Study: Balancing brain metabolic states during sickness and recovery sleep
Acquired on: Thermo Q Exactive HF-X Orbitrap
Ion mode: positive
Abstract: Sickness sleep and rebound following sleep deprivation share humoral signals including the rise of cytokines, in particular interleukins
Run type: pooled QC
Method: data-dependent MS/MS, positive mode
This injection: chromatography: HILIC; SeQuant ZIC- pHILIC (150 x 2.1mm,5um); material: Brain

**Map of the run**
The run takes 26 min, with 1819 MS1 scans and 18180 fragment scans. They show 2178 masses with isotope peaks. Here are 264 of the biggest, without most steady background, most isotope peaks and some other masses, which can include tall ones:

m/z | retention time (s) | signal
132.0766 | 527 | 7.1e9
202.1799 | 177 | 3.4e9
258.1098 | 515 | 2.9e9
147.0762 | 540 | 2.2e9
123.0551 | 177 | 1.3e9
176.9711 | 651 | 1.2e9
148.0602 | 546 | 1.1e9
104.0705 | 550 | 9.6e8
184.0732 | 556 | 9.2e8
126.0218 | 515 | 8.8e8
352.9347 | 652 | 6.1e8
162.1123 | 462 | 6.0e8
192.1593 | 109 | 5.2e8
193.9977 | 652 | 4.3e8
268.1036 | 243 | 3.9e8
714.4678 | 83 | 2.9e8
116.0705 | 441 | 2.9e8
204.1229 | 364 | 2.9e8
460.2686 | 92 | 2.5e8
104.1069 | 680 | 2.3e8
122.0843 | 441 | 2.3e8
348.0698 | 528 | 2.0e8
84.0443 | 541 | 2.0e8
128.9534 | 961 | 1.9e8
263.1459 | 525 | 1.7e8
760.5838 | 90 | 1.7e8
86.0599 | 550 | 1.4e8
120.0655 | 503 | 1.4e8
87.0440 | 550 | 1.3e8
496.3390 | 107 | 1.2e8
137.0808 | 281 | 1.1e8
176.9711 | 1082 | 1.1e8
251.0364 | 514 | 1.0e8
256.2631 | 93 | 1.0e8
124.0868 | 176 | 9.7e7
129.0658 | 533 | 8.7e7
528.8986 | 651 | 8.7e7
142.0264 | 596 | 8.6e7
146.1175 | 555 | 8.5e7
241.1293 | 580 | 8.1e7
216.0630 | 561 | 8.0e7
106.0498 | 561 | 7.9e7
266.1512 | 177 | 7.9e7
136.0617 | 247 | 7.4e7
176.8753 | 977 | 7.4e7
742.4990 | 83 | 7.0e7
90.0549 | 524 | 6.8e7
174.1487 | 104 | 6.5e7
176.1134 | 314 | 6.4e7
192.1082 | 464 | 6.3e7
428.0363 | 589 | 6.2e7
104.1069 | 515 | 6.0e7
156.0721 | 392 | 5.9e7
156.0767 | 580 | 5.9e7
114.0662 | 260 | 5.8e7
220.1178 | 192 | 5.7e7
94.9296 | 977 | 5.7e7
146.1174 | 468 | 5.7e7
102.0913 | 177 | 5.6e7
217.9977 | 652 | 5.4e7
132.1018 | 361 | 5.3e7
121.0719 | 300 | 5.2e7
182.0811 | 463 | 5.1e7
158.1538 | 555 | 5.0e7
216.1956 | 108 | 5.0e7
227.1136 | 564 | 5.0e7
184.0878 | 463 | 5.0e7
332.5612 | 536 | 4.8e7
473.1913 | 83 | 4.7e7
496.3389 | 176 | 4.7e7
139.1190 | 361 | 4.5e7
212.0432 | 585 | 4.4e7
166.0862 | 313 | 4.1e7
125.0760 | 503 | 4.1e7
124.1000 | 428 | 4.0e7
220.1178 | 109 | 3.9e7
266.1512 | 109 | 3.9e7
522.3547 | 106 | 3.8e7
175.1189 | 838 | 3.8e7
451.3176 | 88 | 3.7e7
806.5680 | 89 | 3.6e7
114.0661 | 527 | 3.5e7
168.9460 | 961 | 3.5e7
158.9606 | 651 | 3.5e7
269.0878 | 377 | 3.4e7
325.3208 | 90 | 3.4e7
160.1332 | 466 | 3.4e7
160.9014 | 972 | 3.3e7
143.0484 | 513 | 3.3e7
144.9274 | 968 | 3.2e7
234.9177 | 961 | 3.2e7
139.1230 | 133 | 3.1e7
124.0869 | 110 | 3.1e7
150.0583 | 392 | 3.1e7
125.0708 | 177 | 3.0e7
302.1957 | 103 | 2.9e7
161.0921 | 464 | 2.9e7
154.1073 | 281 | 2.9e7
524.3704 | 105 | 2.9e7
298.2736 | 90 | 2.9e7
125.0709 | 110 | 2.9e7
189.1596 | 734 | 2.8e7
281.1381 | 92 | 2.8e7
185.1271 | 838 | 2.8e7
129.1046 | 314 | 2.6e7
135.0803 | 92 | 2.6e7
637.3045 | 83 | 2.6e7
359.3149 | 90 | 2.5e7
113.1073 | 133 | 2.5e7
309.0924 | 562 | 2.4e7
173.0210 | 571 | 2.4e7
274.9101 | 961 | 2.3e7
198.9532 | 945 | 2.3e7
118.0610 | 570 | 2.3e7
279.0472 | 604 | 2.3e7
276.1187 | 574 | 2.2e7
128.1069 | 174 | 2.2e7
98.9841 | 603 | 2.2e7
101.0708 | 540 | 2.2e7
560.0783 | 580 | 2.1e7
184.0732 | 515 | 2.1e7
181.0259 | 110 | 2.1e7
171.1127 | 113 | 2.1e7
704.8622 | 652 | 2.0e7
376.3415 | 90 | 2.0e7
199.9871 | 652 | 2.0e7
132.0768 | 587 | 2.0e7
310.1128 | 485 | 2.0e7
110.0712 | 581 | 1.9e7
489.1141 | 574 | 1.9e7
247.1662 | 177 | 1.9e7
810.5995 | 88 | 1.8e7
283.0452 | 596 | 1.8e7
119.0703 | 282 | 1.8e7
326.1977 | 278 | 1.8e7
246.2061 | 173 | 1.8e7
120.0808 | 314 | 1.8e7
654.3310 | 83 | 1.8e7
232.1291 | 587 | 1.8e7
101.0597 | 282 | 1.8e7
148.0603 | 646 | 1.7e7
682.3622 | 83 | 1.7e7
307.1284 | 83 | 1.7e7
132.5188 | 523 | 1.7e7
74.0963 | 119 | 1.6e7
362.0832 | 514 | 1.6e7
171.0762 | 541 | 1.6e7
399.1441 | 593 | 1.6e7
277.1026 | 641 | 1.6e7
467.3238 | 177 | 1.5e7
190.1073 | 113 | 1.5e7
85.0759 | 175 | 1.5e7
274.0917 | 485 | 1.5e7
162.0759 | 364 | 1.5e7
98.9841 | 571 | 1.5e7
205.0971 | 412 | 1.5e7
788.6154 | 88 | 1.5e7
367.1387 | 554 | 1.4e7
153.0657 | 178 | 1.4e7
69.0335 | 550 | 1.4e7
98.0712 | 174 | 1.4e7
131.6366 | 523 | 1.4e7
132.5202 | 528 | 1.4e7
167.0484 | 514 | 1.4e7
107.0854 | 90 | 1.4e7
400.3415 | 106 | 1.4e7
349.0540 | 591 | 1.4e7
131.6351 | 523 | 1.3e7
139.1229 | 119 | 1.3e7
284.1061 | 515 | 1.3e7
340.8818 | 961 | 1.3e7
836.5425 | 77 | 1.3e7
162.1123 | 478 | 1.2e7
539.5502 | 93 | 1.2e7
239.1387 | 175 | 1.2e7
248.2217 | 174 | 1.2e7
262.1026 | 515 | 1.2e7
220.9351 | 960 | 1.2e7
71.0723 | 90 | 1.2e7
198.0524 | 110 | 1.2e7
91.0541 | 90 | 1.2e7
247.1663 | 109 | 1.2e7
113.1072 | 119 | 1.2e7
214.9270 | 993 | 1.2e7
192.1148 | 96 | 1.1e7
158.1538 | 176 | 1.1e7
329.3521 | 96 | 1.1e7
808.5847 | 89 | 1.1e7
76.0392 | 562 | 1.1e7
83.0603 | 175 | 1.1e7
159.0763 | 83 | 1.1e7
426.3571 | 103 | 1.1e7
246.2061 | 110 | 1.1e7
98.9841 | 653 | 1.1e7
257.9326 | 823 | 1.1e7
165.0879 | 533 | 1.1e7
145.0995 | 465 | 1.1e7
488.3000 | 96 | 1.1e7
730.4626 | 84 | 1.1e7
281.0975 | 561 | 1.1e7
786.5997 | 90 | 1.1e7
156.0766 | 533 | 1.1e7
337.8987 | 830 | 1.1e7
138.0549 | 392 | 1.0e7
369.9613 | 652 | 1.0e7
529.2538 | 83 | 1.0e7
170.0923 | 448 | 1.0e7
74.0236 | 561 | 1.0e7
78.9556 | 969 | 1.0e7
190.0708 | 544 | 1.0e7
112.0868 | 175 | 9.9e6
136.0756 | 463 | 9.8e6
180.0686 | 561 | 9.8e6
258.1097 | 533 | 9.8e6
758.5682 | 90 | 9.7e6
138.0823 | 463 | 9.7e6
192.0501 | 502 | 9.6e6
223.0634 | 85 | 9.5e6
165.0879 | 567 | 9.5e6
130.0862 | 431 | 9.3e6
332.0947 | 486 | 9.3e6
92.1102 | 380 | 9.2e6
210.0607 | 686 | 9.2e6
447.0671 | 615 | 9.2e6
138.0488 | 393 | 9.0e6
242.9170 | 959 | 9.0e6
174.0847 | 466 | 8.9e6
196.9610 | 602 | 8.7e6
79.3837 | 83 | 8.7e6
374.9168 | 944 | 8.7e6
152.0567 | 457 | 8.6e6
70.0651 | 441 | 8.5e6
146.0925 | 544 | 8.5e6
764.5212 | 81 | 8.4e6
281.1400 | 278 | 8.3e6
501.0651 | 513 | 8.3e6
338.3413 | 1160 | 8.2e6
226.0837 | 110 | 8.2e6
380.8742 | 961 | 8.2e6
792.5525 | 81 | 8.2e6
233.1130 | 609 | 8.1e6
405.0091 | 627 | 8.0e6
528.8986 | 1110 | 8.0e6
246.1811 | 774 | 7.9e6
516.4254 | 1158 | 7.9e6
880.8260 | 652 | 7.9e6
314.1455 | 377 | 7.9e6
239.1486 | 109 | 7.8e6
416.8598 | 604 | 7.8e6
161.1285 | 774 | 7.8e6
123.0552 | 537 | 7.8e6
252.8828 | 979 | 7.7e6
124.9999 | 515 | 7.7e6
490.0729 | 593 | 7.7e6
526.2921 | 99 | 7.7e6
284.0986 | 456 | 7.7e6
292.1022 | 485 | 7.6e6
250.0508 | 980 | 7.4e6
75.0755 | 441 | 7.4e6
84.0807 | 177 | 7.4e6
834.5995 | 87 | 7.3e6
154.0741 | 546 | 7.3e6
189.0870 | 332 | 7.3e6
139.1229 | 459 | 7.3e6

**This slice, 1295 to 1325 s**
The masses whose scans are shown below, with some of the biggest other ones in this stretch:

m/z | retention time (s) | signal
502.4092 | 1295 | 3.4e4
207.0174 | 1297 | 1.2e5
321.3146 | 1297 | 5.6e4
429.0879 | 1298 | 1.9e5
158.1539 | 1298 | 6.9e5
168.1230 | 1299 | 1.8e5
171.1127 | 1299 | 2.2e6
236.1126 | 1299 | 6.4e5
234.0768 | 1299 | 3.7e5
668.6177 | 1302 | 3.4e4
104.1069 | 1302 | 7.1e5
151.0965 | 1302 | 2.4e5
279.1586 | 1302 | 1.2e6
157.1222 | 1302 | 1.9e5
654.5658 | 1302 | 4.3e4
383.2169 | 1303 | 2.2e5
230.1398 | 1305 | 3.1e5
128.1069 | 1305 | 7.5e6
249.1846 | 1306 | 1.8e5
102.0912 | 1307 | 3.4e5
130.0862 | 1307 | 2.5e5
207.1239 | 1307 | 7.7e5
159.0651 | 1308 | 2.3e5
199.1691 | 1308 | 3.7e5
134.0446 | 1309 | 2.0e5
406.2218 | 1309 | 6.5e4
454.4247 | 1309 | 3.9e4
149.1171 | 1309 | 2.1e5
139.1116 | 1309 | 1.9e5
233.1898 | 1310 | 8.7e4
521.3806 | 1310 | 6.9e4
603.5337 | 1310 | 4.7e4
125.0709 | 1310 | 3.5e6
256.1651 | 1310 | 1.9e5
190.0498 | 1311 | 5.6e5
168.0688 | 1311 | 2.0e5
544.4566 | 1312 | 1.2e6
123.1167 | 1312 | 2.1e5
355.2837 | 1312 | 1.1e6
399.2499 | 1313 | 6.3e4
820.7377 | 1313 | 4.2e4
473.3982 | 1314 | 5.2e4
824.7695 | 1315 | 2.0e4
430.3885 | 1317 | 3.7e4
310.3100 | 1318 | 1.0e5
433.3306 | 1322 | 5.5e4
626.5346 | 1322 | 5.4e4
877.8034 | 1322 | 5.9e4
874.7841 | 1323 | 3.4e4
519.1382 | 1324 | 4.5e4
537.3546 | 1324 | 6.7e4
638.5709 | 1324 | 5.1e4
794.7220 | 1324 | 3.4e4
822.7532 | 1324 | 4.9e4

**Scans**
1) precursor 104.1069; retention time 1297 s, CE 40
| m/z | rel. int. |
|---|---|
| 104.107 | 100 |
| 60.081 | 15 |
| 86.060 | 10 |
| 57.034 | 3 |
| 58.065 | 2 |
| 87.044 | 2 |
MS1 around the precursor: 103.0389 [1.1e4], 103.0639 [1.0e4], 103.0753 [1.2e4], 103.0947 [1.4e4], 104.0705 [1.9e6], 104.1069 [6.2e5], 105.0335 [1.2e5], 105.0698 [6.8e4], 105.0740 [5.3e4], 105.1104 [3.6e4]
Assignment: Tentatively Choline, C[N+](C)(C)CCO (C5H14NO, [M]+). Confidence 0.64. Likely class: Organonitrogen compounds. The spectrum may be mixed.
Chance of each structure for C5H14NO [M]+:
  0.64 Choline, C[N+](C)(C)CCO
  0.36 something else
Peaks:
  m/z 104.107 C5H14NO+ (precursor)
  m/z 60.081 C3H10N+ (loss of C2H4O)
  m/z 58.065 C3H8N+ (loss of C2H6O)
  m/z 57.034 C3H5O+

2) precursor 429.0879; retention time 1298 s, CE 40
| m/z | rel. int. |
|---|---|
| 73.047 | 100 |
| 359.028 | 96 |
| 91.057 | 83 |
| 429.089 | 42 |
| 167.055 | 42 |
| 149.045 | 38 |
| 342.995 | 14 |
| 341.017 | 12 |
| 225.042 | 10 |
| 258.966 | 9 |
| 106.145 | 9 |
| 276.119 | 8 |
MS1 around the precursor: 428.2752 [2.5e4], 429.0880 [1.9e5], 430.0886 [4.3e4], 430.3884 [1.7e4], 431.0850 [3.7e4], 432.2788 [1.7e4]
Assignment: Likely siloxane background ion. Confidence 0.95.

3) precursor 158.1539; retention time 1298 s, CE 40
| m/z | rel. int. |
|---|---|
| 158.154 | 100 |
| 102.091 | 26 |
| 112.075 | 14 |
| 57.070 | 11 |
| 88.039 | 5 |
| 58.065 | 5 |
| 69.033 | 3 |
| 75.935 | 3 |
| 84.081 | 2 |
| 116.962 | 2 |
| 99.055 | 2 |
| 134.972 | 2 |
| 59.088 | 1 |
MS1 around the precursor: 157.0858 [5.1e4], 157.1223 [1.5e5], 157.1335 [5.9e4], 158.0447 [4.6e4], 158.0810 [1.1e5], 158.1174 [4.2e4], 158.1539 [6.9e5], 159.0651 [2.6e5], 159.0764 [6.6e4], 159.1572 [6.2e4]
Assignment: C9H20NO+; most likely C9H19NO as [M+H]+. No structure assigned. Confidence 0.78.
Peaks:
  m/z 158.154 C9H20NO+ (precursor)
  m/z 102.091 C5H12NO+ (loss of C4H8)
  m/z 84.081 C5H10N+ (loss of C4H10O)
  m/z 69.033 C4H5O+
  m/z 58.065 C3H8N+
  m/z 57.070 C4H9+

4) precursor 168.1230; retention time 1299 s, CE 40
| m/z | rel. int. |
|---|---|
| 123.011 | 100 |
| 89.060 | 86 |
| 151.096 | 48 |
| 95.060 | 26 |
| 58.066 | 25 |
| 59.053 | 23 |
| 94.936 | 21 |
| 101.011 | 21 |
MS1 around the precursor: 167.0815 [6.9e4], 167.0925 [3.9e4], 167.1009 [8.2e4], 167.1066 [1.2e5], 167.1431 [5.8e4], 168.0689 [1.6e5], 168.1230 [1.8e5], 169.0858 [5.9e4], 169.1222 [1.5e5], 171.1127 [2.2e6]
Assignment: Composition C6H18NO4+; not identified further. The spectrum may be mixed.

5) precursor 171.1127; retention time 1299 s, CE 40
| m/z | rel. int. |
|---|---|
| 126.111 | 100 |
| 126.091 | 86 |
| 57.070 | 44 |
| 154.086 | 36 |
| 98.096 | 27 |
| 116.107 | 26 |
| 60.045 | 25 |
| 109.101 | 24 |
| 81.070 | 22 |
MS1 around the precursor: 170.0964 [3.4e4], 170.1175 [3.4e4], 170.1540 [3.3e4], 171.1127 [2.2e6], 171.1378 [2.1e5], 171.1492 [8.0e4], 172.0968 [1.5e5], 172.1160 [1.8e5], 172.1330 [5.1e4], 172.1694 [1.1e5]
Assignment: C8H15N2O2+; most likely C8H14N2O2 as [M+H]+. No structure assigned. Confidence 0.77.
Chance of each structure for C8H14N2O2 [M+H]+:
  0.24 Levetiracetam, CCC(C(N)=O)N1CCCC1=O
  0.76 something else
Peaks:
  m/z 154.086 C8H12NO2+ (loss of NH3)
  m/z 126.091 C7H12NO+ (loss of CH3NO)
  m/z 116.107 C6H14NO+ (loss of C2HNO)
  m/z 98.096 C6H12N+ (loss of C2H3NO2)
  m/z 81.070 C6H9+ (loss of C2H6N2O2)
  m/z 60.045 C2H6NO+
  m/z 57.070 C4H9+

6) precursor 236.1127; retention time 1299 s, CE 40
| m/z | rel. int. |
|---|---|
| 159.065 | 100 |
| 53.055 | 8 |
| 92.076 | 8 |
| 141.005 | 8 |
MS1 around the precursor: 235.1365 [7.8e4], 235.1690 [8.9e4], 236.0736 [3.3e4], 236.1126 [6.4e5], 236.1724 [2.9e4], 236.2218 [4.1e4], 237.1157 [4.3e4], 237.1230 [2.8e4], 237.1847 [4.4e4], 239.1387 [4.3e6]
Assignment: Tentatively triacetin, CC(=O)OCC(COC(C)=O)OC(C)=O or a related isomer (C9H14O6, [M+NH4]+). Confidence 0.62.
Chance of each structure for C9H14O6 [M+NH4]+:
  0.41 triacetin, CC(=O)OCC(COC(C)=O)OC(C)=O
  0.03 dimethyl 3-acetyloxypentanedioate, COC(=O)CC(CC(=O)OC)OC(C)=O
  0.56 something else
Peaks:
  m/z 159.065 C7H11O4+ (loss of C2H7NO2)

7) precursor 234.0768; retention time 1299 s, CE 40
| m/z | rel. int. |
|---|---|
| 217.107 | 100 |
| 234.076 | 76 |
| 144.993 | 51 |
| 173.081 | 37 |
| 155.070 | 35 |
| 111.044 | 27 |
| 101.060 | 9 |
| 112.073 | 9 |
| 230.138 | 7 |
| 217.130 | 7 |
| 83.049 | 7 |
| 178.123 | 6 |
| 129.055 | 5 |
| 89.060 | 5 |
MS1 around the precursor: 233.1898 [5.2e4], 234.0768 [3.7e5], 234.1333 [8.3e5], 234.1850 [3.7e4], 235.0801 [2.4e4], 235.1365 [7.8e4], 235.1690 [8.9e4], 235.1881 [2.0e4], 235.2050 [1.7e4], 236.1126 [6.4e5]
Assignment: Tentative composition C7H17NNaO4S+. The spectrum may be mixed.

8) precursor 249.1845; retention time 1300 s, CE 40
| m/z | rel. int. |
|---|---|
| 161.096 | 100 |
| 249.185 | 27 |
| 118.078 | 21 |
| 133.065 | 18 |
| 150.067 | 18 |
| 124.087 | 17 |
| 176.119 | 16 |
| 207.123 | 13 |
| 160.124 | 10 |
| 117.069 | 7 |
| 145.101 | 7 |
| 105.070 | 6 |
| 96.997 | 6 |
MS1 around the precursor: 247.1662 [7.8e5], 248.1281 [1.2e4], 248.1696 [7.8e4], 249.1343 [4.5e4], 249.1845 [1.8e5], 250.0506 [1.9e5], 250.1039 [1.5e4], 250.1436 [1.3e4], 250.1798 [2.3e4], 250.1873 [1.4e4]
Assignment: C16H25O2+; most likely C16H24O2 as [M+H]+. No structure assigned. Confidence 0.86.
Peaks:
  m/z 249.185 C16H25O2+ (precursor)
  m/z 176.119 C12H16O+•
  m/z 161.096 C11H13O+ (loss of C5H12O)
  m/z 150.067 C9H10O2+•
  m/z 145.101 C11H13+
  m/z 133.065 C9H9O+
  m/z 118.078 C9H10+•
  m/z 117.069 C9H9+
  m/z 105.070 C8H9+

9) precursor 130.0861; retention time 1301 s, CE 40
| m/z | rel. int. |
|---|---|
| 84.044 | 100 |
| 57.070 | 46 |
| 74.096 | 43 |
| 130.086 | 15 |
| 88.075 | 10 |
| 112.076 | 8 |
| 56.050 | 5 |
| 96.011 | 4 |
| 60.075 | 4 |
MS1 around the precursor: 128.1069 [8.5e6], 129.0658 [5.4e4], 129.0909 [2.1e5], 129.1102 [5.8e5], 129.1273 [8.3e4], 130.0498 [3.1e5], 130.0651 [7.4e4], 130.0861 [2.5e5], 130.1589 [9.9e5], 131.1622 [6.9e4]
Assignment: C6H12NO2+; most likely C6H11NO2 as [M+H]+. No structure assigned. Confidence 0.86. The spectrum may be mixed.
Peaks:
  m/z 130.086 C6H12NO2+ (precursor)
  m/z 112.076 C6H10NO+ (loss of H2O)
  m/z 88.075 C4H10NO+ (loss of C2H2O)
  m/z 84.044 C4H6NO+ (loss of C2H6O)
  m/z 74.096 C4H12N+ (loss of C2O2)
  m/z 57.070 C4H9+ (loss of C2H3NO2)
  m/z 56.050 C3H6N+ (loss of C3H6O2)

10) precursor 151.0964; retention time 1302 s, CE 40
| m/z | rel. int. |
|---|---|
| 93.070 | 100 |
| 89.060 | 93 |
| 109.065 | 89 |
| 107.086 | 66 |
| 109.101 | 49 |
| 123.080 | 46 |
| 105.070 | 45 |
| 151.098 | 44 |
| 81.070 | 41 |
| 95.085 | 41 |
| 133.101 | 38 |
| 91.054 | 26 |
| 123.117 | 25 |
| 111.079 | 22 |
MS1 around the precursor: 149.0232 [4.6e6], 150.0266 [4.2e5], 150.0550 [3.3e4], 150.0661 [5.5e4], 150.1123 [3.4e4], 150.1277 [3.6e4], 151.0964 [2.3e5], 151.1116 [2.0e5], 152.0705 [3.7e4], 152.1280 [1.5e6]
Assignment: C6H15O4+; most likely C6H14O4 as [M+H]+. No structure assigned. Much of the strong signal is not assigned to this ion. The spectrum may be mixed.

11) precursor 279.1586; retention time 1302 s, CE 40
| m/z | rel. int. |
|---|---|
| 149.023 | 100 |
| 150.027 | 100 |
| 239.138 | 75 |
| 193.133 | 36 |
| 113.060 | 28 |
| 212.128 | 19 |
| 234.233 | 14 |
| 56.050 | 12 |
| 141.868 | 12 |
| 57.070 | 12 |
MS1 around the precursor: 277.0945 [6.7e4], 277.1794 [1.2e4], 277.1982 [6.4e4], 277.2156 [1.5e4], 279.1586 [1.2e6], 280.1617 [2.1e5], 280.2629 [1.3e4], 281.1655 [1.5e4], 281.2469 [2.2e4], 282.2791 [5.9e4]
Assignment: Tentatively Dibutyl phthalate, CCCCOC(=O)c1ccccc1C(=O)OCCCC or a related isomer (C16H22O4, [M+H]+). Much of the strong signal is not assigned to this ion.

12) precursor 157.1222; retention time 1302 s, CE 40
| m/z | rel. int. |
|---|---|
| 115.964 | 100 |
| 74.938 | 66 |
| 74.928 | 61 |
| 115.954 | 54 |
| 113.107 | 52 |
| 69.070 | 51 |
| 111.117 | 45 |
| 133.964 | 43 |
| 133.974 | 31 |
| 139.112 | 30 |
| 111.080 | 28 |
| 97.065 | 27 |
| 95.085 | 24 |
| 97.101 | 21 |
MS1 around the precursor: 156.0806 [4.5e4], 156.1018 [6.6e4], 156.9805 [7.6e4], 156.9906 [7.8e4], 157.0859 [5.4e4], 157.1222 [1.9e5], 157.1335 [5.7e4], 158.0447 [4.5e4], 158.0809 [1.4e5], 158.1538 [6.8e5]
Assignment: Precursor loses CH2O2 to 111.117. Low-mass fragments fit 139.112 C9H15O+, 113.107 C6H13N2+, 111.117 C8H15+, 111.080 C7H11O+, 97.101 C7H13+, 97.065 C6H9O+, 95.085 C7H11+, 69.070 C5H9+. The spectrum may be mixed.

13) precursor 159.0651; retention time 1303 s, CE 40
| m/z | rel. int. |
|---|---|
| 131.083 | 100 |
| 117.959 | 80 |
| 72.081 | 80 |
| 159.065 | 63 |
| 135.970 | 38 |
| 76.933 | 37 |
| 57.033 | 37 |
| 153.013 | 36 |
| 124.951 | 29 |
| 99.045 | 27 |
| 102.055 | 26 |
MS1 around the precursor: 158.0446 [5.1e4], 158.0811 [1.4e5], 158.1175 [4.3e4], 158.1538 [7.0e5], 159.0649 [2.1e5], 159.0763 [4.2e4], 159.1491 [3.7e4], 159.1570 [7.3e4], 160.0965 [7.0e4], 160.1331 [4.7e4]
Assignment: Tentative composition C7H11O4+. Possibly formed in the source. Much of the strong signal is not assigned to this ion. The spectrum may be mixed.

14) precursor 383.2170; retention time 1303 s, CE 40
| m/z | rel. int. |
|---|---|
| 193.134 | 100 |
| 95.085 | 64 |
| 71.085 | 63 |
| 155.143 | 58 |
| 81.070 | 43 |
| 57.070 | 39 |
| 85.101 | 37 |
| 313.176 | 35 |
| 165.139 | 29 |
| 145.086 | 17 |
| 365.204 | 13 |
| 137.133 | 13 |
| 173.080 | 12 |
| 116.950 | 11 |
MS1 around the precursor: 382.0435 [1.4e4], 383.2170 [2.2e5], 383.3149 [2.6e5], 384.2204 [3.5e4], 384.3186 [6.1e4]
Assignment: Formula candidates: C19H31N2O6+ 0.94. Top candidate: [M+H]+ of C19H30N2O6. Under C19H31N2O6+: fragments: 313.176 C15H25N2O5+, 193.134 C11H17N2O+, 165.139 C10H17N2+, 155.143 C10H19O+, 145.086 C7H13O3+, 137.133 C10H17+, 95.085 C7H11+, 85.101 C6H13+, 81.070 C6H9+, 71.085 C5H11+, 57.070 C4H9+. The spectrum may be mixed.

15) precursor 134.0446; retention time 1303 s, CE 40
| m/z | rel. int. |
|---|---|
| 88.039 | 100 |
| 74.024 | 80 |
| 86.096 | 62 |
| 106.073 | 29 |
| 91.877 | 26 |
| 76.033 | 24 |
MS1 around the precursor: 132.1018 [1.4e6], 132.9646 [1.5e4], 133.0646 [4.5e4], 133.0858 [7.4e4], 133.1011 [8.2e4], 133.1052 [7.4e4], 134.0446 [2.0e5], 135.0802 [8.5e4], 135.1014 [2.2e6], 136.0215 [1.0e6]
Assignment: Tentatively Aspartic acid, NC(CC(=O)O)C(=O)O (C4H7NO4, [M+H]+). This spectrum alone may not be enough to confirm it. Confidence 0.67.
Chance of each structure for C4H7NO4 [M+H]+:
  0.67 Aspartic acid, NC(CC(=O)O)C(=O)O
  0.33 something else
Peaks:
  m/z 88.039 C3H6NO2+ (loss of CH2O2)
  m/z 74.024 C2H4NO2+ (loss of C2H4O2)

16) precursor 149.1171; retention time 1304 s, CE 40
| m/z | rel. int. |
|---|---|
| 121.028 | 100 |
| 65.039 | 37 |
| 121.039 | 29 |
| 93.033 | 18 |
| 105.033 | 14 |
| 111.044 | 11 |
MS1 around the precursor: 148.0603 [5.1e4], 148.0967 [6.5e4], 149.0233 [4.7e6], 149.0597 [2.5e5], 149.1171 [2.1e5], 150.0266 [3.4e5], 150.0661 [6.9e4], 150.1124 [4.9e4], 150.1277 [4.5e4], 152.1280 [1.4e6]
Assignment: Tentative composition C7H17O3+. The spectrum may be mixed.

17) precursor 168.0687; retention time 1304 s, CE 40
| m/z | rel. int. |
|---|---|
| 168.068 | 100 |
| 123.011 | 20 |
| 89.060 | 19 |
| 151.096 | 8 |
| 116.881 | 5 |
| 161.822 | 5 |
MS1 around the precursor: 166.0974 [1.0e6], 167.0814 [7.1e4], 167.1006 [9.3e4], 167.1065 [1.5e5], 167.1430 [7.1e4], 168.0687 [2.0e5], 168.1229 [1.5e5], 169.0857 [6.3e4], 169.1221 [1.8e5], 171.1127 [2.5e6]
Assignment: Precursor loses C2H7N to 123.011. Low-mass fragments fit 89.060 C4H9O2+. Commonly read as 89.060 (polyethylene glycol unit), though other structures fit. The spectrum may be mixed.

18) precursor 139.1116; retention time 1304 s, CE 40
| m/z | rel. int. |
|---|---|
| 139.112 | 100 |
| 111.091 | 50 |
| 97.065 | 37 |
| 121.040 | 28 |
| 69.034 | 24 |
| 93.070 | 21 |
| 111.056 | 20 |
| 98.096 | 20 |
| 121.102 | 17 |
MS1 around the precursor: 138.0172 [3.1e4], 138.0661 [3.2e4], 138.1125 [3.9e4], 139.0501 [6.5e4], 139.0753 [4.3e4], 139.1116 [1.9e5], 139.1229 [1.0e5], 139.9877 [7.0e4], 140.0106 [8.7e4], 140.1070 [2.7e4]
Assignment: Composition C9H15O+; not identified further. The spectrum may be mixed.

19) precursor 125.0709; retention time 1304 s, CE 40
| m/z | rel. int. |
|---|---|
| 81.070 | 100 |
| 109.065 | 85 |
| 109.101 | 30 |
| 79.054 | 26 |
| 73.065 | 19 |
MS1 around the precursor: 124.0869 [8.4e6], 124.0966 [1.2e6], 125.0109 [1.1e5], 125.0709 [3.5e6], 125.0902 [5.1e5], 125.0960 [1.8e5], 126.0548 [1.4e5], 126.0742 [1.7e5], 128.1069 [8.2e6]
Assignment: C6H9N2O+; most likely C6H8N2O as [M+H]+. No structure assigned.

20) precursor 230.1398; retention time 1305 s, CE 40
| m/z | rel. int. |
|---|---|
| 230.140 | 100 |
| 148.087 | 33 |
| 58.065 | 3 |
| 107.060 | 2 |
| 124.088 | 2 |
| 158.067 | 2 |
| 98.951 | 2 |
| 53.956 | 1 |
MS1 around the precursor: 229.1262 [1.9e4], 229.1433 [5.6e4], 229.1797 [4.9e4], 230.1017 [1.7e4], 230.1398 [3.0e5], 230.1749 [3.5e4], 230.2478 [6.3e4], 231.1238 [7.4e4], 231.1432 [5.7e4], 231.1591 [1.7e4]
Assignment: C12H16N5+; most likely C12H15N5 as [M+H]+. No structure assigned. Confidence 0.85.
Chance of each structure for C12H15N5 [M+H]+:
  0.06 Cc1cc(Nc2nc(C)cc(C)n2)nc(C)n1 (in silico)
  0.05 Cc1cc(C)nc(Nc2nc(C)cc(C)n2)n1
  0.04 Cc1cc(Nc2cc(C)nc(C)n2)nc(C)n1
  0.85 something else
Peaks:
  m/z 230.140 C12H16N5+ (precursor)
  m/z 148.087 C8H10N3+ (loss of C4H6N2)
  m/z 124.088 C6H10N3+
  m/z 107.060 C6H7N2+
  m/z 58.065 C3H8N+

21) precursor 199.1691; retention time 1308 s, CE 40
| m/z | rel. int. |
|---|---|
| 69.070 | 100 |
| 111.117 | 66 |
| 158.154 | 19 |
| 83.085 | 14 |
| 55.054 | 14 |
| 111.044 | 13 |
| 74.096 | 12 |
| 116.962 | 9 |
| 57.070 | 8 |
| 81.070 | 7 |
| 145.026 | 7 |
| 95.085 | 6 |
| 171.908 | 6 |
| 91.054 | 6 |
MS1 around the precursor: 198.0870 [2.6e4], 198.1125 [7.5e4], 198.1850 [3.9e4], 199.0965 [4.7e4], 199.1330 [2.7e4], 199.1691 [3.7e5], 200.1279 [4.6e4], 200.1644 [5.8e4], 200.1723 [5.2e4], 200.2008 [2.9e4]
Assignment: C12H23O2+; most likely C12H22O2 as [M+H]+. No structure assigned. Confidence 0.86.
Peaks:
  m/z 111.117 C8H15+ (loss of C4H8O2)
  m/z 95.085 C7H11+
  m/z 91.054 C7H7+
  m/z 83.085 C6H11+
  m/z 81.070 C6H9+
  m/z 69.070 C5H9+
  m/z 57.070 C4H9+
  m/z 55.054 C4H7+

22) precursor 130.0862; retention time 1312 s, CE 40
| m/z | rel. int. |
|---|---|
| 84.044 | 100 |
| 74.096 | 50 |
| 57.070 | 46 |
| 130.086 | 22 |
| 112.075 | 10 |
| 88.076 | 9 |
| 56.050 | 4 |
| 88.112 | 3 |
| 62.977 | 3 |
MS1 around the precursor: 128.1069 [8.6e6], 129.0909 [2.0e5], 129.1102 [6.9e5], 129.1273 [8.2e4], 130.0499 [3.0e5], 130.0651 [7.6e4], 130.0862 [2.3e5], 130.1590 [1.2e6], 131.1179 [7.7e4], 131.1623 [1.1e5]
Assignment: C6H12NO2+; most likely C6H11NO2 as [M+H]+. No structure assigned. Confidence 0.86. The spectrum may be mixed.
Peaks:
  m/z 130.086 C6H12NO2+ (precursor)
  m/z 112.075 C6H10NO+ (loss of H2O)
  m/z 88.076 C4H10NO+ (loss of C2H2O)
  m/z 84.044 C4H6NO+ (loss of C2H6O)
  m/z 74.096 C4H12N+ (loss of C2O2)
  m/z 57.070 C4H9+ (loss of C2H3NO2)
  m/z 56.050 C3H6N+ (loss of C3H6O2)

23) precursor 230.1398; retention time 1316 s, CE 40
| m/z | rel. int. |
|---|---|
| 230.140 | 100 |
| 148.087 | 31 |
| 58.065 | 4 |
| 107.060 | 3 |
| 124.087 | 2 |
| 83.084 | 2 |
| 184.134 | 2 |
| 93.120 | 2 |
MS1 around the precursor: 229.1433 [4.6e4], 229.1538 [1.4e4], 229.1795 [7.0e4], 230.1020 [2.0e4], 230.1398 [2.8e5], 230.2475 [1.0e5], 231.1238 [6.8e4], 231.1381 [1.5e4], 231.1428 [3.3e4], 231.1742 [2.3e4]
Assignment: C12H16N5+; most likely C12H15N5 as [M+H]+. No structure assigned. Confidence 0.86.
Chance of each structure for C12H15N5 [M+H]+:
  0.06 Cc1cc(Nc2nc(C)cc(C)n2)nc(C)n1 (in silico)
  0.05 Cc1cc(C)nc(Nc2nc(C)cc(C)n2)n1
  0.04 Cc1cc(Nc2cc(C)nc(C)n2)nc(C)n1
  0.85 something else
Peaks:
  m/z 230.140 C12H16N5+ (precursor)
  m/z 148.087 C8H10N3+ (loss of C4H6N2)
  m/z 124.087 C6H10N3+
  m/z 107.060 C6H7N2+
  m/z 58.065 C3H8N+

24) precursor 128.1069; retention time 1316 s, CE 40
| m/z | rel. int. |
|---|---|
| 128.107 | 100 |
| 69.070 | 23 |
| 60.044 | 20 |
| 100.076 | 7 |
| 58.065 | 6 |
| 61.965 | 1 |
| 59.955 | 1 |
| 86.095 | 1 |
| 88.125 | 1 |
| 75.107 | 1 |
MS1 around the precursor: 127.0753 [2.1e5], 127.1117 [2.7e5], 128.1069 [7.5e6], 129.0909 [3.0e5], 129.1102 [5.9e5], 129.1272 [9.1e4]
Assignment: Composition C7H14NO+; not identified further. Confidence 1.00.
Chance of each structure for C7H13NO [M+H]+:
  0.09 N-cyclopentylacetamide, CC(=O)NC1CCCC1
  0.04 2,4,4-trimethyl-5,6-dihydro-1,3-oxazine, CC1=NC(C)(C)CCO1
  0.87 something else
Peaks:
  m/z 128.107 C7H14NO+ (precursor)
  m/z 100.076 C5H10NO+ (loss of C2H4)
  m/z 69.070 C5H9+ (loss of C2H5NO)
  m/z 60.044 C2H6NO+ (loss of C5H8)
  m/z 58.065 C3H8N+ (loss of C4H6O)

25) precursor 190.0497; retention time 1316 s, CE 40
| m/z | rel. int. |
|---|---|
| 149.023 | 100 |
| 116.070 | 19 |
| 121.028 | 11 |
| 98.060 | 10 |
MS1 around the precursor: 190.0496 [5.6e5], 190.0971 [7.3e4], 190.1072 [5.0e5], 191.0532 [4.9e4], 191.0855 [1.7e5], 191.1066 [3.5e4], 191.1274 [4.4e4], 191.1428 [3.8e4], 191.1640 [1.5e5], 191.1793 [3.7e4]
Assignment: Tentative composition C10H8NO3+. Confidence 0.86. The spectrum may be mixed.
Peaks:
  m/z 149.023 C8H5O3+ (loss of C2H3N)
  m/z 121.028 C7H5O2+ (loss of C3H3NO)

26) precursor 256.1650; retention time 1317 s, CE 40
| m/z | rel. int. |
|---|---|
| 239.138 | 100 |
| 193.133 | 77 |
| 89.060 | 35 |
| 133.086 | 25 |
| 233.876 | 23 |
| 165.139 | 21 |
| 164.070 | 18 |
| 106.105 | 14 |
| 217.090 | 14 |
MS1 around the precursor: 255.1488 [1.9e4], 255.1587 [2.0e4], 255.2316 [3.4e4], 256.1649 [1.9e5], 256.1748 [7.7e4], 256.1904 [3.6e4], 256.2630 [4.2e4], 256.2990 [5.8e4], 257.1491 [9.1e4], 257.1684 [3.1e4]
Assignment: Precursor loses NH3 to 239.138. Low-mass fragments fit 165.139 C10H17N2+, 133.086 C6H13O3+, 89.060 C4H9O2+. Commonly read as 133.086 (polyethylene glycol unit), 89.060 (polyethylene glycol unit), though other structures fit. The spectrum may be mixed.

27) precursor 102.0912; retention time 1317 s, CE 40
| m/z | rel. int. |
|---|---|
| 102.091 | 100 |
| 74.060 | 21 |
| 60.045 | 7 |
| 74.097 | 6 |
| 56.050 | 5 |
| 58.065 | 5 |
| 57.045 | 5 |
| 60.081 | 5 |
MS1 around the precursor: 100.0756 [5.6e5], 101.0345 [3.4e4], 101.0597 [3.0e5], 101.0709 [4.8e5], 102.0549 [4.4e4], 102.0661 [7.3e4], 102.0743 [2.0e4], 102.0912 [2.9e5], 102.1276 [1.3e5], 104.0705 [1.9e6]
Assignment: Composition C5H12NO+; not identified further. Confidence 1.00. Likely class: Carboxylic acids and derivatives.
Peaks:
  m/z 102.091 C5H12NO+ (precursor)
  m/z 74.097 C4H12N+ (loss of CO)
  m/z 74.060 C3H8NO+ (loss of C2H4)
  m/z 60.081 C3H10N+ (loss of C2H2O)
  m/z 60.045 C2H6NO+ (loss of C3H6)
  m/z 58.065 C3H8N+ (loss of C2H4O)
  m/z 56.050 C3H6N+ (loss of C2H6O)

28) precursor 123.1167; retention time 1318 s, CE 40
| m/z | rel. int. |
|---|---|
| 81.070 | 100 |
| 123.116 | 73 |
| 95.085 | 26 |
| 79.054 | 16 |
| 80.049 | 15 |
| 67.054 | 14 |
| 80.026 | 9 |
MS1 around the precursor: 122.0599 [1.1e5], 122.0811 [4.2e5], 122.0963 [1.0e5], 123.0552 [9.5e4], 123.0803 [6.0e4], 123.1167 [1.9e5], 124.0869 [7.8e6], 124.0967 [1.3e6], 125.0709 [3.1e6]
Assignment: Composition C9H15+; not identified further. Confidence 1.00.
Peaks:
  m/z 123.116 C9H15+ (precursor)
  m/z 95.085 C7H11+ (loss of C2H4)
  m/z 81.070 C6H9+ (loss of C3H6)
  m/z 79.054 C6H7+ (loss of C3H8)
  m/z 67.054 C5H7+ (loss of C4H8)

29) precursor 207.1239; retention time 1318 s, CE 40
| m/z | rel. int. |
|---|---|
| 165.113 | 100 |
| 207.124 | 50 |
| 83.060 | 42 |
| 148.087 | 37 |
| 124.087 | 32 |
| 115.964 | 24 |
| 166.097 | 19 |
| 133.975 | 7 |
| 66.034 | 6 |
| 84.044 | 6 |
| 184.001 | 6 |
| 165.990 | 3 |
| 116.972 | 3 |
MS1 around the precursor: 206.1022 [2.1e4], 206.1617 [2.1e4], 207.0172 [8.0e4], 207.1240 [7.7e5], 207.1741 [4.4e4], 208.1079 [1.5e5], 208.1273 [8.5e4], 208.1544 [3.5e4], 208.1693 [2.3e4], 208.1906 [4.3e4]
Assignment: Composition C10H15N4O+; not identified further. Confidence 0.95.
Peaks:
  m/z 207.124 C10H15N4O+ (precursor)
  m/z 166.097 C8H12N3O+ (loss of C2H3N)
  m/z 165.113 C8H13N4+ (loss of C2H2O)
  m/z 148.087 C8H10N3+ (loss of C2H5NO)
  m/z 124.087 C6H10N3+ (loss of C4H5NO)
  m/z 84.044 C4H6NO+
  m/z 83.060 C4H7N2+
  m/z 66.034 C4H4N+

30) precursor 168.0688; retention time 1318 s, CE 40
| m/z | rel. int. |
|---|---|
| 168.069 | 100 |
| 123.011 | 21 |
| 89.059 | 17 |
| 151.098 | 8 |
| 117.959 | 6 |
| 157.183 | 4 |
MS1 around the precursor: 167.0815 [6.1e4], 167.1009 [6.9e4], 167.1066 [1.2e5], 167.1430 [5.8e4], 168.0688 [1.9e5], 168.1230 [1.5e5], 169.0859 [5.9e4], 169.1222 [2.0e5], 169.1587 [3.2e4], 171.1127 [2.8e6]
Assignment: Tentative composition C5H14NO3S+. Confidence 0.82. The spectrum may be mixed.
Peaks:
  m/z 168.069 C5H14NO3S+ (precursor)
  m/z 123.011 C3H7O3S+ (loss of C2H7N)
  m/z 89.059 C4H9O2+ (loss of CH5NOS)

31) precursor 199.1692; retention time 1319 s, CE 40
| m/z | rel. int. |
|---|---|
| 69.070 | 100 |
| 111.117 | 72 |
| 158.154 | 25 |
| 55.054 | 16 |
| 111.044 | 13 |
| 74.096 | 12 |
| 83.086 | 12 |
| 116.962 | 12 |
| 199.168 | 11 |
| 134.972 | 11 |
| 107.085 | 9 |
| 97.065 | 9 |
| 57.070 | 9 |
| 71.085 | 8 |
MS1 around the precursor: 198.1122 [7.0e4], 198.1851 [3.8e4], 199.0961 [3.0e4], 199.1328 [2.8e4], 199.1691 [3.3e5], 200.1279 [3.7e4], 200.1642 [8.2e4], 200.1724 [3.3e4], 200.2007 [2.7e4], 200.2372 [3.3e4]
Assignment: Composition C12H23O2+; not identified further. Confidence 1.00.
Peaks:
  m/z 199.168 C12H23O2+ (precursor)
  m/z 111.117 C8H15+ (loss of C4H8O2)
  m/z 107.085 C8H11+
  m/z 97.065 C6H9O+
  m/z 83.086 C6H11+
  m/z 71.085 C5H11+
  m/z 69.070 C5H9+
  m/z 57.070 C4H9+
  m/z 55.054 C4H7+

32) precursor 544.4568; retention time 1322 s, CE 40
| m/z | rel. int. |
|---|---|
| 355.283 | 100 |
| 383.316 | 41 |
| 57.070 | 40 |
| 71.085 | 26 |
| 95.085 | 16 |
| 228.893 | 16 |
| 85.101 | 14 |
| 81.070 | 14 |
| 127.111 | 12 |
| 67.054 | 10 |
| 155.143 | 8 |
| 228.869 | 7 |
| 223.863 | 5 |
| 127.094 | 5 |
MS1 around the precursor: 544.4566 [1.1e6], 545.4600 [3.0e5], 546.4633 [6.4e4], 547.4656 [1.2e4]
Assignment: C31H62NO6+; most likely C31H58O6 as [M+NH4]+. No structure assigned. Confidence 0.98.
Peaks:
  m/z 383.316 C23H43O4+
  m/z 355.283 C21H39O4+
  m/z 155.143 C10H19O+
  m/z 127.111 C8H15O+
  m/z 95.085 C7H11+
  m/z 85.101 C6H13+
  m/z 81.070 C6H9+
  m/z 71.085 C5H11+
  m/z 67.054 C5H7+
  m/z 57.070 C4H9+

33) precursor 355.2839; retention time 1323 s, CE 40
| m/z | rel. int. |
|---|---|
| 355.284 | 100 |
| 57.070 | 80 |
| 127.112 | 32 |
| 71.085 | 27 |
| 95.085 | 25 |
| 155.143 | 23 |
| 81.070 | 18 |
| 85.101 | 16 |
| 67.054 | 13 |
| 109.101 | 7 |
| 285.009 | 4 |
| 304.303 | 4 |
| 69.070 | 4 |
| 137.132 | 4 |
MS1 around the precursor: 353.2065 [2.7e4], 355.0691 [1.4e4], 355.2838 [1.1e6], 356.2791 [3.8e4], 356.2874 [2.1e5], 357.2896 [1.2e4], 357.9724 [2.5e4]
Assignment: Composition C21H39O4+; not identified further. Possibly formed in the source. Confidence 0.98.
Peaks:
  m/z 355.284 C21H39O4+ (precursor)
  m/z 155.143 C10H19O+
  m/z 137.132 C10H17+
  m/z 127.112 C8H15O+
  m/z 109.101 C8H13+
  m/z 95.085 C7H11+
  m/z 85.101 C6H13+
  m/z 81.070 C6H9+
  m/z 71.085 C5H11+
  m/z 69.070 C5H9+
  m/z 67.054 C5H7+
  m/z 57.070 C4H9+

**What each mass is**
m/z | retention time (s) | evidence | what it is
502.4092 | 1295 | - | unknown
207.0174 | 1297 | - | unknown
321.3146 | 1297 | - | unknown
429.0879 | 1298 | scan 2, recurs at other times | probably a siloxane background ion (perhaps background, or a peak's tail)
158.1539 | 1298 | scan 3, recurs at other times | probably C9H19NO [M+H]+ (perhaps background, or a peak's tail)
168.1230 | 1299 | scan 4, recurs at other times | probably C6H18NO4+ (the spectrum may be mixed) (perhaps background, or a peak's tail)
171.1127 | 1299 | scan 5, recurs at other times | probably C8H14N2O2 [M+H]+ (perhaps background, or a peak's tail)
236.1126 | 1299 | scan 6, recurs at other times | tentatively triacetin or an isomer, C9H14O6 [M+NH4]+ (perhaps background, or a peak's tail)
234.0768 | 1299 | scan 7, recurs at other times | tentatively C7H17NNaO4S+ (the spectrum may be mixed) (perhaps background, or a peak's tail)
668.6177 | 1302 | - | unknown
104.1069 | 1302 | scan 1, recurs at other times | tentatively Choline, C5H14NO [M]+ (the spectrum may be mixed) (perhaps background, or a peak's tail)
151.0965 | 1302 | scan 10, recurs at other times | probably C6H14O4 [M+H]+ (the spectrum may be mixed) (perhaps background, or a peak's tail)
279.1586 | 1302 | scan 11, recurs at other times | tentatively Dibutyl phthalate or an isomer, C16H22O4 [M+H]+ (the spectrum may be mixed), usually a lab contaminant (perhaps background, or a peak's tail)
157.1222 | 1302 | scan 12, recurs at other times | unknown (perhaps background, or a peak's tail)
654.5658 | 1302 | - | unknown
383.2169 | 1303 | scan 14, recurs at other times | unknown (perhaps background, or a peak's tail)
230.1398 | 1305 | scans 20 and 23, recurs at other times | probably C12H15N5 [M+H]+ (perhaps background, or a peak's tail)
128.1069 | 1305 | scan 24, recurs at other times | C7H14NO+ (perhaps background, or a peak's tail)
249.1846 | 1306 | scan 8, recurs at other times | probably C16H24O2 [M+H]+ (perhaps background, or a peak's tail)
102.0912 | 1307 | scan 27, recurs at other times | C5H12NO+ (perhaps background, or a peak's tail)
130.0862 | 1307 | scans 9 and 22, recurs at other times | probably C6H11NO2 [M+H]+ (the spectrum may be mixed) (perhaps background, or a peak's tail)
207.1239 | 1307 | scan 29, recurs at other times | C10H15N4O+ (perhaps background, or a peak's tail)
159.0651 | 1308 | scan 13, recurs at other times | tentatively C7H11O4+ (the spectrum may be mixed) (perhaps background, or a peak's tail)
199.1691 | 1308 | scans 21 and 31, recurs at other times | probably C12H22O2 [M+H]+ (perhaps background, or a peak's tail)
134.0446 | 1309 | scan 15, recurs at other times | tentatively Aspartic acid, C4H7NO4 [M+H]+ (perhaps background, or a peak's tail)
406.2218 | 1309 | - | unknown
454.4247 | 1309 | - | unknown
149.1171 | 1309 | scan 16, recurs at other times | tentatively C7H17O3+ (the spectrum may be mixed) (perhaps background, or a peak's tail)
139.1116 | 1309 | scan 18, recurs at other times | probably C9H15O+ (the spectrum may be mixed) (perhaps background, or a peak's tail)
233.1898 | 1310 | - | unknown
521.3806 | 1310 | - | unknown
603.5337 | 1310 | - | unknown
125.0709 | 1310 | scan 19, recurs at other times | probably C6H8N2O [M+H]+ (perhaps background, or a peak's tail)
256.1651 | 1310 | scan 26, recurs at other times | unknown (perhaps background, or a peak's tail)
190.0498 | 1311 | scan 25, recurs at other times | tentatively C10H8NO3+ (the spectrum may be mixed) (perhaps background, or a peak's tail)
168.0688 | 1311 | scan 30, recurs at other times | tentatively C5H14NO3S+ (the spectrum may be mixed) (perhaps background, or a peak's tail)
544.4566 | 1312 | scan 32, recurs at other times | probably C31H58O6 [M+NH4]+ (perhaps background, or a peak's tail)
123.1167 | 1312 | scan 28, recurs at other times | C9H15+ (perhaps background, or a peak's tail)
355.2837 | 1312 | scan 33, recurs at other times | C21H39O4+ (perhaps background, or a peak's tail)
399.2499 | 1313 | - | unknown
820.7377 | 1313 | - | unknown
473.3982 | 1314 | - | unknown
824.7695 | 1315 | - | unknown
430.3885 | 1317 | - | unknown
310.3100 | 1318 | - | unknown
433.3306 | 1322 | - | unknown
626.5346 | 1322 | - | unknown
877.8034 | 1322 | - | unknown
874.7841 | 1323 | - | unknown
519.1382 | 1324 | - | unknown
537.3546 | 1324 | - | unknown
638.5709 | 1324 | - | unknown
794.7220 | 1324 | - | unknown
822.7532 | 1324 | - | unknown